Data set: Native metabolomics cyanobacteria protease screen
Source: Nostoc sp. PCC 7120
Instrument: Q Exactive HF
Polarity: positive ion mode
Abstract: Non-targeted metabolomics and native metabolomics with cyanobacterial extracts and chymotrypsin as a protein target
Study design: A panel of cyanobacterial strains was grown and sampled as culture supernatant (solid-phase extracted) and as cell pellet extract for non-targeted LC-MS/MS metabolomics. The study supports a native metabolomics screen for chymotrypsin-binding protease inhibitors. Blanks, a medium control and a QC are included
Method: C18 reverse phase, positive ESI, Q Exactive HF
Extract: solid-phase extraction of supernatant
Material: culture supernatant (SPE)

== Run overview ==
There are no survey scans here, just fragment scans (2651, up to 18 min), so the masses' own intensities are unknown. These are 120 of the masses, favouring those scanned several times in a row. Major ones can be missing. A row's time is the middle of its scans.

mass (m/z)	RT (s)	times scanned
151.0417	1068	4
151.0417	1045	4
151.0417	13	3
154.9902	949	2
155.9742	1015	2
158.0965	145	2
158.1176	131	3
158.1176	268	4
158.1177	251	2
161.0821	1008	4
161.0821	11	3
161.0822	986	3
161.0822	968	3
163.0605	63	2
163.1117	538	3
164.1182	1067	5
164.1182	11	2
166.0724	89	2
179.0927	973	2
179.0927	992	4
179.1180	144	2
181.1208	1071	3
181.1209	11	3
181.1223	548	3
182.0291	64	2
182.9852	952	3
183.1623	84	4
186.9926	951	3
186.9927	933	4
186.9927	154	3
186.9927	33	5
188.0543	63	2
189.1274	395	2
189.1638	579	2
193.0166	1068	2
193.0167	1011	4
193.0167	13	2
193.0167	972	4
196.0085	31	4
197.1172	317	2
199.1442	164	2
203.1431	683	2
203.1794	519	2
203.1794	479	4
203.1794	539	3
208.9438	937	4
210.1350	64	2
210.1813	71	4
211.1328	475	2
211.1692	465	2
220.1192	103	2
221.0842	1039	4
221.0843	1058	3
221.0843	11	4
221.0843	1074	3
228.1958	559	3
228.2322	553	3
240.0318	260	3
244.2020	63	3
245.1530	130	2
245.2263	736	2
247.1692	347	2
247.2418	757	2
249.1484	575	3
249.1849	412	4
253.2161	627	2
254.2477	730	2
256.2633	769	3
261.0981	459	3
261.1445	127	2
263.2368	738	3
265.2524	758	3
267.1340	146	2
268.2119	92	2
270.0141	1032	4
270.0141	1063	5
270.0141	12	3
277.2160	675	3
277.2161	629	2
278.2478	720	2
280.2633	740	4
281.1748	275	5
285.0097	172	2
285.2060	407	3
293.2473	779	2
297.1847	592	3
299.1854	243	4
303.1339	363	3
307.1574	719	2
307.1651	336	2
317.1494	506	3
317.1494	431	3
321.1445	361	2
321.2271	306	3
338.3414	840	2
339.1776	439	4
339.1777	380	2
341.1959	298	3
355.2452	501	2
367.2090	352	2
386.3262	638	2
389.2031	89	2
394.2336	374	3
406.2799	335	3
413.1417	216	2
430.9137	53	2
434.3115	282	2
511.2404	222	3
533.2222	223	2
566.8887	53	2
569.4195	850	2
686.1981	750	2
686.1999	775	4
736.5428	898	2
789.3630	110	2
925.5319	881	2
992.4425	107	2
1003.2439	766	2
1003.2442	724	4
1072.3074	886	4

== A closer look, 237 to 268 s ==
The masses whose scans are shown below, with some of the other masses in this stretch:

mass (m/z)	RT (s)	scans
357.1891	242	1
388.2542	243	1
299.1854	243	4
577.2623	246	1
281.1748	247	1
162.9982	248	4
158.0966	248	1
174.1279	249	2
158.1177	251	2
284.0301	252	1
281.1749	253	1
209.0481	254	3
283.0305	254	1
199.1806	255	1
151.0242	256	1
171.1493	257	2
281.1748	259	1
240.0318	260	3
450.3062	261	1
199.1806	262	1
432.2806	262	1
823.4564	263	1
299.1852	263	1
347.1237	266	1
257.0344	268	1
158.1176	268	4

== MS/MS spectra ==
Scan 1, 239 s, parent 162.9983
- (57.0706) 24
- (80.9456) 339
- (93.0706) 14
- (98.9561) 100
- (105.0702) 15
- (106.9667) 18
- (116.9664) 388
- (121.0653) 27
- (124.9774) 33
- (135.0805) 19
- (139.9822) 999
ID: Likely inorganic or metal-containing ion. (p = 0.80)

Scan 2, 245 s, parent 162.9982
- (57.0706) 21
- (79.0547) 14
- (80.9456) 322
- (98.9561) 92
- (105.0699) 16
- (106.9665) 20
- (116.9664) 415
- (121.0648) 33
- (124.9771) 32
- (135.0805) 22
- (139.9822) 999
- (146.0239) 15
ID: Likely inorganic or metal-containing ion. (p = 0.80)

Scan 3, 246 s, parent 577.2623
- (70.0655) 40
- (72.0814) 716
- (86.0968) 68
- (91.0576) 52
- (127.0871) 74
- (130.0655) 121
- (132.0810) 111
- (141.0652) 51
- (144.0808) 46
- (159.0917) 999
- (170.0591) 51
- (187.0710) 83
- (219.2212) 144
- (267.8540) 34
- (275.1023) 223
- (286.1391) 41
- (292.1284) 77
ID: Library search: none. No formula scored well. By mass alone: 159.0917 C10H11N2+, 132.0810 C9H10N+, 130.0655 C9H8N+, 127.0871 C6H11N2O+, 86.0968 C5H12N+, 72.0814 C4H10N+. Commonly read as 159.0917 (tryptophan immonium), though other structures fit.

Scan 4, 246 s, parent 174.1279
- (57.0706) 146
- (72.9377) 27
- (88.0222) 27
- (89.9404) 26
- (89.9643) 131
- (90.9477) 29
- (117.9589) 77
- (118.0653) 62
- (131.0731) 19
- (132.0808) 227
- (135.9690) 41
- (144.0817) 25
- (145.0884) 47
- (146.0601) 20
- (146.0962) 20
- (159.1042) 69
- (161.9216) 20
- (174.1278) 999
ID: Tentatively 2,2,4-Trimethyl-1,2-dihydroquinoline, CC1=CC(C)(C)Nc2ccccc21 (C12H15N, [M+H]+). (p = 0.63).
Fragment ions:
57.0706: C4H9+
118.0653: C8H8N+ (loss of C4H8)
132.0808: C9H10N+ (loss of C3H6)
144.0817: C10H10N+ (loss of C2H6)
145.0884: C10H11N+•
146.0962: C10H12N+ (loss of C2H4)
159.1042: C11H13N+•
174.1278: C12H16N+ precursor
Candidates for C12H15N [M+H]+, with the chance of each:
2,2,4-Trimethyl-1,2-dihydroquinoline, CC1=CC(C)(C)Nc2ccccc21 0.63
3-tert-butyl-1H-indole, CC(C)(C)c1c[nH]c2ccccc12 0.06
2-tert-butyl-3H-indole, CC(C)(C)C1=Nc2ccccc2C1 0.04
something else 0.27

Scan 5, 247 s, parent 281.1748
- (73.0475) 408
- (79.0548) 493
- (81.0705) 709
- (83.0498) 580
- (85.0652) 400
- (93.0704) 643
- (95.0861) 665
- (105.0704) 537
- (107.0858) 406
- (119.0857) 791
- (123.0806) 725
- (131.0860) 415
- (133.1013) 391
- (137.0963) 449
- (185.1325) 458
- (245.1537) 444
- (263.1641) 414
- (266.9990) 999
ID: Composition C16H25O4+; not identified further. (p = 1.00).
Fragment ions:
79.0548: C6H7+
81.0705: C6H9+
83.0498: C5H7O+
85.0652: C5H9O+
93.0704: C7H9+
95.0861: C7H11+
105.0704: C8H9+
107.0858: C8H11+
119.0857: C9H11+
123.0806: C8H11O+
131.0860: C10H11+
133.1013: C10H13+
137.0963: C9H13O+
185.1325: C14H17+
245.1537: C16H21O2+ (loss of 2 H2O)
263.1641: C16H23O3+ (loss of H2O)

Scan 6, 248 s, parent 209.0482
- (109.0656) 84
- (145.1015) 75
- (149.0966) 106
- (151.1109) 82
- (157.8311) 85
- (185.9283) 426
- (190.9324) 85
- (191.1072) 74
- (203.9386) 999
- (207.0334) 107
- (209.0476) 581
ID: Likely inorganic or metal-containing ion. (p = 0.80)

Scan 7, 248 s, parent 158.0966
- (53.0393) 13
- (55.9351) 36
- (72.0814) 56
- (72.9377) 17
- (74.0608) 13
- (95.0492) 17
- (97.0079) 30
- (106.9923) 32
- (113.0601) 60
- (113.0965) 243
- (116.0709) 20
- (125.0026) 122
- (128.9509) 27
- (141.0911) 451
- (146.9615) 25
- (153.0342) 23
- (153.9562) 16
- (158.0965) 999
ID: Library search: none. No formula scored well.

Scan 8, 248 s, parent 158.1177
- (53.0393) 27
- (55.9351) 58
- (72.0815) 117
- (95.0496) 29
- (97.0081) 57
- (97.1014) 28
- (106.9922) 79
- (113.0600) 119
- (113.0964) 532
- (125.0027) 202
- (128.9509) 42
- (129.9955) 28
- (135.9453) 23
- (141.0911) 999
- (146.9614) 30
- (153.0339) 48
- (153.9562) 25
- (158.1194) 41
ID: Composition C8H16NO2+; not identified further. (p = 0.99).
Fragment ions:
72.0815: C4H10N+ (loss of C4H6O2)
113.0600: C6H9O2+ (loss of C2H7N)
113.0964: C7H13O+ (loss of CH3NO)
141.0911: C8H13O2+ (loss of NH3)
158.1194: C8H16NO2+ precursor

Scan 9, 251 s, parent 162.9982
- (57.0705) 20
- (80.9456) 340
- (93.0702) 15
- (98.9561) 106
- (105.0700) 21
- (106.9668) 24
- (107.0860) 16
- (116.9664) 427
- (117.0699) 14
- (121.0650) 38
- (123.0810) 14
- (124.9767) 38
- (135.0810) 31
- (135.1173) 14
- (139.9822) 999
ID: Likely inorganic or metal-containing ion. (p = 0.80)

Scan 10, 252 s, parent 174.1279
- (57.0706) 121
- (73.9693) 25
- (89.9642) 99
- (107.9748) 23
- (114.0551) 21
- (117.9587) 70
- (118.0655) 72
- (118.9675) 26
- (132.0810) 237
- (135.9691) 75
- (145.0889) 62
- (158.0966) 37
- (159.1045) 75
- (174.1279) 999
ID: Tentatively 2,2,4-Trimethyl-1,2-dihydroquinoline, CC1=CC(C)(C)Nc2ccccc21 (C12H15N, [M+H]+). (p = 0.65).
Fragment ions:
57.0706: C4H9+
118.0655: C8H8N+ (loss of C4H8)
132.0810: C9H10N+ (loss of C3H6)
145.0889: C10H11N+•
158.0966: C11H12N+ (loss of CH4)
159.1045: C11H13N+•
174.1279: C12H16N+ precursor
Candidates for C12H15N [M+H]+, with the chance of each:
2,2,4-Trimethyl-1,2-dihydroquinoline, CC1=CC(C)(C)Nc2ccccc21 0.65
3-tert-butyl-1H-indole, CC(C)(C)c1c[nH]c2ccccc12 0.06
2-tert-butyl-3H-indole, CC(C)(C)C1=Nc2ccccc2C1 0.04
something else 0.25

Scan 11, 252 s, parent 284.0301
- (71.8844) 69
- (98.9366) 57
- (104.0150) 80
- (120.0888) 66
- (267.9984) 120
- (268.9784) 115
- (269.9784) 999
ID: Likely inorganic or metal-containing ion. (p = 0.80)

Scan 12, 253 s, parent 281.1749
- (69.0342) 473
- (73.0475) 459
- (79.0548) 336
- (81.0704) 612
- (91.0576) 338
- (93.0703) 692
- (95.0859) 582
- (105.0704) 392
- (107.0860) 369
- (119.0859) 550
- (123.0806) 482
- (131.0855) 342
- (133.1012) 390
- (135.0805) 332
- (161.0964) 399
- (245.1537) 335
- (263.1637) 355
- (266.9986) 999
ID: Composition C16H25O4+; not identified further. (p = 1.00).
Fragment ions:
69.0342: C4H5O+
79.0548: C6H7+
81.0704: C6H9+
93.0703: C7H9+
95.0859: C7H11+
105.0704: C8H9+
107.0860: C8H11+
119.0859: C9H11+
123.0806: C8H11O+
131.0855: C10H11+
133.1012: C10H13+
135.0805: C9H11O+
161.0964: C11H13O+
245.1537: C16H21O2+ (loss of 2 H2O)

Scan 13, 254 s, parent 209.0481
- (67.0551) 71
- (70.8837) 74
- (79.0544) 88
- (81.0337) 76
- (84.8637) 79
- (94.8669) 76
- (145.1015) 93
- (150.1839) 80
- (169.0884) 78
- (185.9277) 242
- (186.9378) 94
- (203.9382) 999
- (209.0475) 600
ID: Likely inorganic or metal-containing ion. A better scan would help confirm this. (p = 0.78)

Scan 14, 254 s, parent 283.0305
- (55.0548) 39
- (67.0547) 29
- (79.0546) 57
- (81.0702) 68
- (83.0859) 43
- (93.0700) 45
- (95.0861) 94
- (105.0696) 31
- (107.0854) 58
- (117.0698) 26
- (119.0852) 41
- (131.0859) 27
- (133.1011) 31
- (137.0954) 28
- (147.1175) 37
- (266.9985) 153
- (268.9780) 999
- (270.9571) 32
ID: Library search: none. No formula scored well. By mass alone: 81.0702 C6H9+, 79.0546 C6H7+.

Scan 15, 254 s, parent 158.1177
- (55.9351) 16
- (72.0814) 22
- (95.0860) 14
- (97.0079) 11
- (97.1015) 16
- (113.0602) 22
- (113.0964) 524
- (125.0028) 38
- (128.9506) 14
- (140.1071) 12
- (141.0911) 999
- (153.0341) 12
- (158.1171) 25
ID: Composition C8H16NO2+; not identified further. (p = 0.99).
Fragment ions:
113.0964: C7H13O+ (loss of CH3NO)
141.0911: C8H13O2+ (loss of NH3)
158.1171: C8H16NO2+ precursor

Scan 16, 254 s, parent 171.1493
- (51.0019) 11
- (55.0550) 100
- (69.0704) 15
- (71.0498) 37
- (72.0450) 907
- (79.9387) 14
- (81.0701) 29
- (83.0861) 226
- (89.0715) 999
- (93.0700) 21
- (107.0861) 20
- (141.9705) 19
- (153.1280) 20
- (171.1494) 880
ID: Ion C9H19N2O+, likely [M+H]+ of C9H18N2O; structure open. (p = 0.90).
Fragment ions:
55.0550: C4H7+
72.0450: C3H6NO+ (loss of C6H13N)
83.0861: C6H11+ (loss of C3H8N2O)
89.0715: C3H9N2O+ (loss of C6H10)
171.1494: C9H19N2O+ precursor
Candidates for C9H18N2O [M+H]+, with the chance of each:
3-Cyclohexyl-1,1-dimethylurea, CN(C)C(=O)NC1CCCCC1 0.28
something else 0.72

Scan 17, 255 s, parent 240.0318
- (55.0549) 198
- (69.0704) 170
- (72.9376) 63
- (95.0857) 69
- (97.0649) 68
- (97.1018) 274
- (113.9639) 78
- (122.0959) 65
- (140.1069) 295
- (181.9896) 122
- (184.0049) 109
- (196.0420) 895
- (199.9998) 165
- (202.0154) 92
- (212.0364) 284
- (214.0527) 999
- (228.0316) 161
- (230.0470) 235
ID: Likely iron adduct ion: FeC10H13N2Na+. (p = 0.82)

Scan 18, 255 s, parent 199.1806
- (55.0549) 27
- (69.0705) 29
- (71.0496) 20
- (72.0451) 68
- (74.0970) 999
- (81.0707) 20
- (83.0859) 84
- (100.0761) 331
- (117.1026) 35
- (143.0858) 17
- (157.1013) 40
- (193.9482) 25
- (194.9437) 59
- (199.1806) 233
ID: Ion C11H23N2O+, likely [M+H]+ of C11H22N2O; structure open. (p = 0.95).
Fragment ions:
72.0451: C3H6NO+
74.0970: C4H12N+
83.0859: C6H11+
100.0761: C5H10NO+ (loss of C6H13N)
199.1806: C11H23N2O+ precursor
Candidates for C11H22N2O [M+H]+, with the chance of each:
3-cyclohexyl-1,1-diethylurea, CCN(CC)C(=O)NC1CCCCC1 0.20
something else 0.80

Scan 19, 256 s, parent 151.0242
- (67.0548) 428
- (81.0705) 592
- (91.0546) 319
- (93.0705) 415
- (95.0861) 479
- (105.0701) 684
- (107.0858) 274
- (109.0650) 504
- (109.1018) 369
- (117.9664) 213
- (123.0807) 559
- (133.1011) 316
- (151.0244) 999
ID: Ion formula probably C4H7O6+. Possibly formed in the source. Much of the strong signal is not assigned to this ion.

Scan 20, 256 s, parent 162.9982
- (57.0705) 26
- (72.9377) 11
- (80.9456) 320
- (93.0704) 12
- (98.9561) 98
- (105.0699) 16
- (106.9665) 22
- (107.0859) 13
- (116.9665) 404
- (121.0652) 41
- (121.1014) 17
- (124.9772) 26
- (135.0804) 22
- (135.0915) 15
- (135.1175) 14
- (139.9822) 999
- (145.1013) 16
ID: Likely inorganic or metal-containing ion. (p = 0.80)

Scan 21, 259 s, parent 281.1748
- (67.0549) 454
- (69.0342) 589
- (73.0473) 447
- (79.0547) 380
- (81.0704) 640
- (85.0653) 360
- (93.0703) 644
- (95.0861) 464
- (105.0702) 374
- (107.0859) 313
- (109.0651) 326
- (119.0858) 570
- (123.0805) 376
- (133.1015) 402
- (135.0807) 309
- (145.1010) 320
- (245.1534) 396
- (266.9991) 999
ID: Composition C16H25O4+; not identified further. (p = 1.00).
Fragment ions:
67.0549: C5H7+
69.0342: C4H5O+
79.0547: C6H7+
81.0704: C6H9+
85.0653: C5H9O+
93.0703: C7H9+
95.0861: C7H11+
105.0702: C8H9+
107.0859: C8H11+
109.0651: C7H9O+
119.0858: C9H11+
123.0805: C8H11O+
133.1015: C10H13+
135.0807: C9H11O+
145.1010: C11H13+
245.1534: C16H21O2+ (loss of 2 H2O)

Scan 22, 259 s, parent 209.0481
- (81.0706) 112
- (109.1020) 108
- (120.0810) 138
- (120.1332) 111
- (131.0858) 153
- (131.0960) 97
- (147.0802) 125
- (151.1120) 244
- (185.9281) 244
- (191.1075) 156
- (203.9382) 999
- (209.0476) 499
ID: Likely inorganic or metal-containing ion. A better scan would help confirm this. (p = 0.78)

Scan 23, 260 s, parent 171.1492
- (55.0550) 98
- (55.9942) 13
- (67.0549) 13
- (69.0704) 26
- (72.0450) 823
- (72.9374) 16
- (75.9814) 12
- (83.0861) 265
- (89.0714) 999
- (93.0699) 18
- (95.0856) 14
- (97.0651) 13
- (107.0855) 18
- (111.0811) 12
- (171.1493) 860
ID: Ion C9H19N2O+, likely [M+H]+ of C9H18N2O; structure open. (p = 0.90).
Fragment ions:
55.0550: C4H7+
72.0450: C3H6NO+ (loss of C6H13N)
83.0861: C6H11+ (loss of C3H8N2O)
89.0714: C3H9N2O+ (loss of C6H10)
171.1493: C9H19N2O+ precursor
Candidates for C9H18N2O [M+H]+, with the chance of each:
3-Cyclohexyl-1,1-dimethylurea, CN(C)C(=O)NC1CCCCC1 0.28
something else 0.72

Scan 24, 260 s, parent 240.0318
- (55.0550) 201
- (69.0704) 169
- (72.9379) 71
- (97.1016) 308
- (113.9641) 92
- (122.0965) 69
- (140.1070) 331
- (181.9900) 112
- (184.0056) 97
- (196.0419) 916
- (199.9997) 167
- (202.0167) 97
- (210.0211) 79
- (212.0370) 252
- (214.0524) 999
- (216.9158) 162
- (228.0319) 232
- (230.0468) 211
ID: Likely iron adduct ion: FeC10H13N2Na+. (p = 0.82)

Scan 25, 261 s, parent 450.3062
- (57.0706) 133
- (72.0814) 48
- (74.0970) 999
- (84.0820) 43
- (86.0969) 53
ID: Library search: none. Formula candidates: C22H44NO8+, score 0.47. By mass alone: 86.0969 C5H12N+, 74.0970 C4H12N+.

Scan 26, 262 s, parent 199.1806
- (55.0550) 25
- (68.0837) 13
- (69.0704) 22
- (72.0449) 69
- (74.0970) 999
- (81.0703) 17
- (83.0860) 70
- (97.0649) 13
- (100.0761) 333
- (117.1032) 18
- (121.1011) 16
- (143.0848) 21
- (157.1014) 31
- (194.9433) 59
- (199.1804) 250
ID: Ion C11H23N2O+, likely [M+H]+ of C11H22N2O; structure open. (p = 0.96). Class: Organic carbonic acids and derivatives.
Fragment ions:
72.0449: C3H6NO+
74.0970: C4H12N+
83.0860: C6H11+
100.0761: C5H10NO+ (loss of C6H13N)
199.1804: C11H23N2O+ precursor
Candidates for C11H22N2O [M+H]+, with the chance of each:
3-cyclohexyl-1,1-diethylurea, CCN(CC)C(=O)NC1CCCCC1 0.20
something else 0.80

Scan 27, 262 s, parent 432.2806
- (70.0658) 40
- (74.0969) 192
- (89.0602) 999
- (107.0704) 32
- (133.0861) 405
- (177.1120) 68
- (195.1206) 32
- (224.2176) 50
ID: [M+NH4]+ of C18H38O10, probably Nonaethylene glycol, OCCOCCOCCOCCOCCOCCOCCOCCOCCO. (p = 0.84).
Fragment ions:
89.0602: C4H9O2+ (piece *CCOCCO)
133.0861: C6H13O3+ (piece *CCOCCOCCO)
177.1120: C8H17O4+ (piece *CCOCCOCCOCCO)
Candidates for C18H38O10 [M+NH4]+, with the chance of each:
Nonaethylene glycol, OCCOCCOCCOCCOCCOCCOCCOCCOCCO 0.84
something else 0.16

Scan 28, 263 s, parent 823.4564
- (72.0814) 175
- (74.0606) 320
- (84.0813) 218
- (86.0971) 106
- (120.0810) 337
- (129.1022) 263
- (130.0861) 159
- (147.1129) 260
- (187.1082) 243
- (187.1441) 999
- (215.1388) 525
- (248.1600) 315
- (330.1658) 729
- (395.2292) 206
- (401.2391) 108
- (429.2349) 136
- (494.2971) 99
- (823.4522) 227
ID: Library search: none. No formula scored well. By mass alone: 147.1129 C6H15N2O2+, 130.0861 C6H12NO2+, 129.1022 C6H13N2O+, 120.0810 C8H10N+, 86.0971 C5H12N+, 84.0813 C5H10N+, 74.0606 C3H8NO+, 72.0814 C4H10N+. Commonly read as 120.0810 (phenylalanine immonium), 84.0813 (lysine or pipecolate immonium), though other structures fit.

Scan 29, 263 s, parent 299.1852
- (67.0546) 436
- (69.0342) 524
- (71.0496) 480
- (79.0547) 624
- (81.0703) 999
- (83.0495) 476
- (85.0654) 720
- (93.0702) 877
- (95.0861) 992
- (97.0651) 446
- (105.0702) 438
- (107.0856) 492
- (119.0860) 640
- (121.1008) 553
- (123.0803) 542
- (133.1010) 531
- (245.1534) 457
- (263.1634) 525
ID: Ion C16H27O5+, likely [M+H]+ of C16H26O5; structure open. (p = 0.75).
Fragment ions:
67.0546: C5H7+
69.0342: C4H5O+
71.0496: C4H7O+
79.0547: C6H7+
81.0703: C6H9+
83.0495: C5H7O+
85.0654: C5H9O+
93.0702: C7H9+
95.0861: C7H11+
97.0651: C6H9O+
105.0702: C8H9+
107.0856: C8H11+
119.0860: C9H11+
121.1008: C9H13+
123.0803: C8H11O+
133.1010: C10H13+
245.1534: C16H21O2+ (loss of 3 H2O)
Candidates for C16H26O5 [M+H]+, with the chance of each:
Artemether, COC1OC2OC3(C)CCC4C(C)CCC(C1C)C24OO3 0.11
something else 0.89

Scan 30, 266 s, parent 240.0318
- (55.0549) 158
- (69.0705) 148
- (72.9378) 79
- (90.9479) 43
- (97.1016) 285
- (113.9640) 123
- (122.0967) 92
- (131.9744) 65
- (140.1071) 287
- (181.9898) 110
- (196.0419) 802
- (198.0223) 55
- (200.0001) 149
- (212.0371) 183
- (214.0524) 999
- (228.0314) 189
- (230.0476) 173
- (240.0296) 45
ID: Likely iron adduct ion: FeC10H13N2Na+. (p = 0.82)

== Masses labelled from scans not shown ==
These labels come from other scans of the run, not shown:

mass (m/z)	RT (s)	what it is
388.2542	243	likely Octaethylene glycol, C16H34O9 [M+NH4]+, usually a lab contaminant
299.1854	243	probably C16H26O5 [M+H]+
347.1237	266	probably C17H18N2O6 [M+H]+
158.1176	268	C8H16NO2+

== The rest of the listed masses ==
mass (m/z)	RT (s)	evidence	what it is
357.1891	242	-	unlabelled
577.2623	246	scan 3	unlabelled
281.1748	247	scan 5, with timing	probably [M+H-H2O]+ of the molecule that gives 299.1854 (C16H26O5)
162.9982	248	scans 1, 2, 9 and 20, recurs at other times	probably an inorganic or metal-containing ion (perhaps background, or a peak's tail)
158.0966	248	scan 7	unlabelled
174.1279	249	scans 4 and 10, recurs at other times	tentatively 2,2,4-Trimethyl-1,2-dihydroquinoline, C12H15N [M+H]+, usually a lab contaminant (perhaps background, or a peak's tail)
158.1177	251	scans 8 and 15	C8H16NO2+
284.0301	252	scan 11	probably an inorganic or metal-containing ion
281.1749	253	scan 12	C16H25O4+
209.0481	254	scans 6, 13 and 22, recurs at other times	probably an inorganic or metal-containing ion (perhaps background, or a peak's tail)
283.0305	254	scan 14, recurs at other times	unlabelled (perhaps background, or a peak's tail)
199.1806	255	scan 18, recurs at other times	probably C11H22N2O [M+H]+ (perhaps background, or a peak's tail)
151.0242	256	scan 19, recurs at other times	tentatively C4H7O6+ (the spectrum may be mixed) (perhaps background, or a peak's tail)
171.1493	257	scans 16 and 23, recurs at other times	probably C9H18N2O [M+H]+ (perhaps background, or a peak's tail)
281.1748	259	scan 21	C16H25O4+
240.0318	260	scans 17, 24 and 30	probably an iron adduct ion
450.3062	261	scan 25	unlabelled
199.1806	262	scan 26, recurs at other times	probably C11H22N2O [M+H]+ (perhaps background, or a peak's tail)
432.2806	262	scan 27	likely Nonaethylene glycol, C18H38O10 [M+NH4]+, usually a lab contaminant
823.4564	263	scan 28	unlabelled
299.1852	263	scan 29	probably C16H26O5 [M+H]+
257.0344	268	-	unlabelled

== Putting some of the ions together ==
- At 243 s, 2 masses probably come from one molecule, C16H26O5: 299.1854 [M+H]+ and 281.1748 [M+H-H2O]+.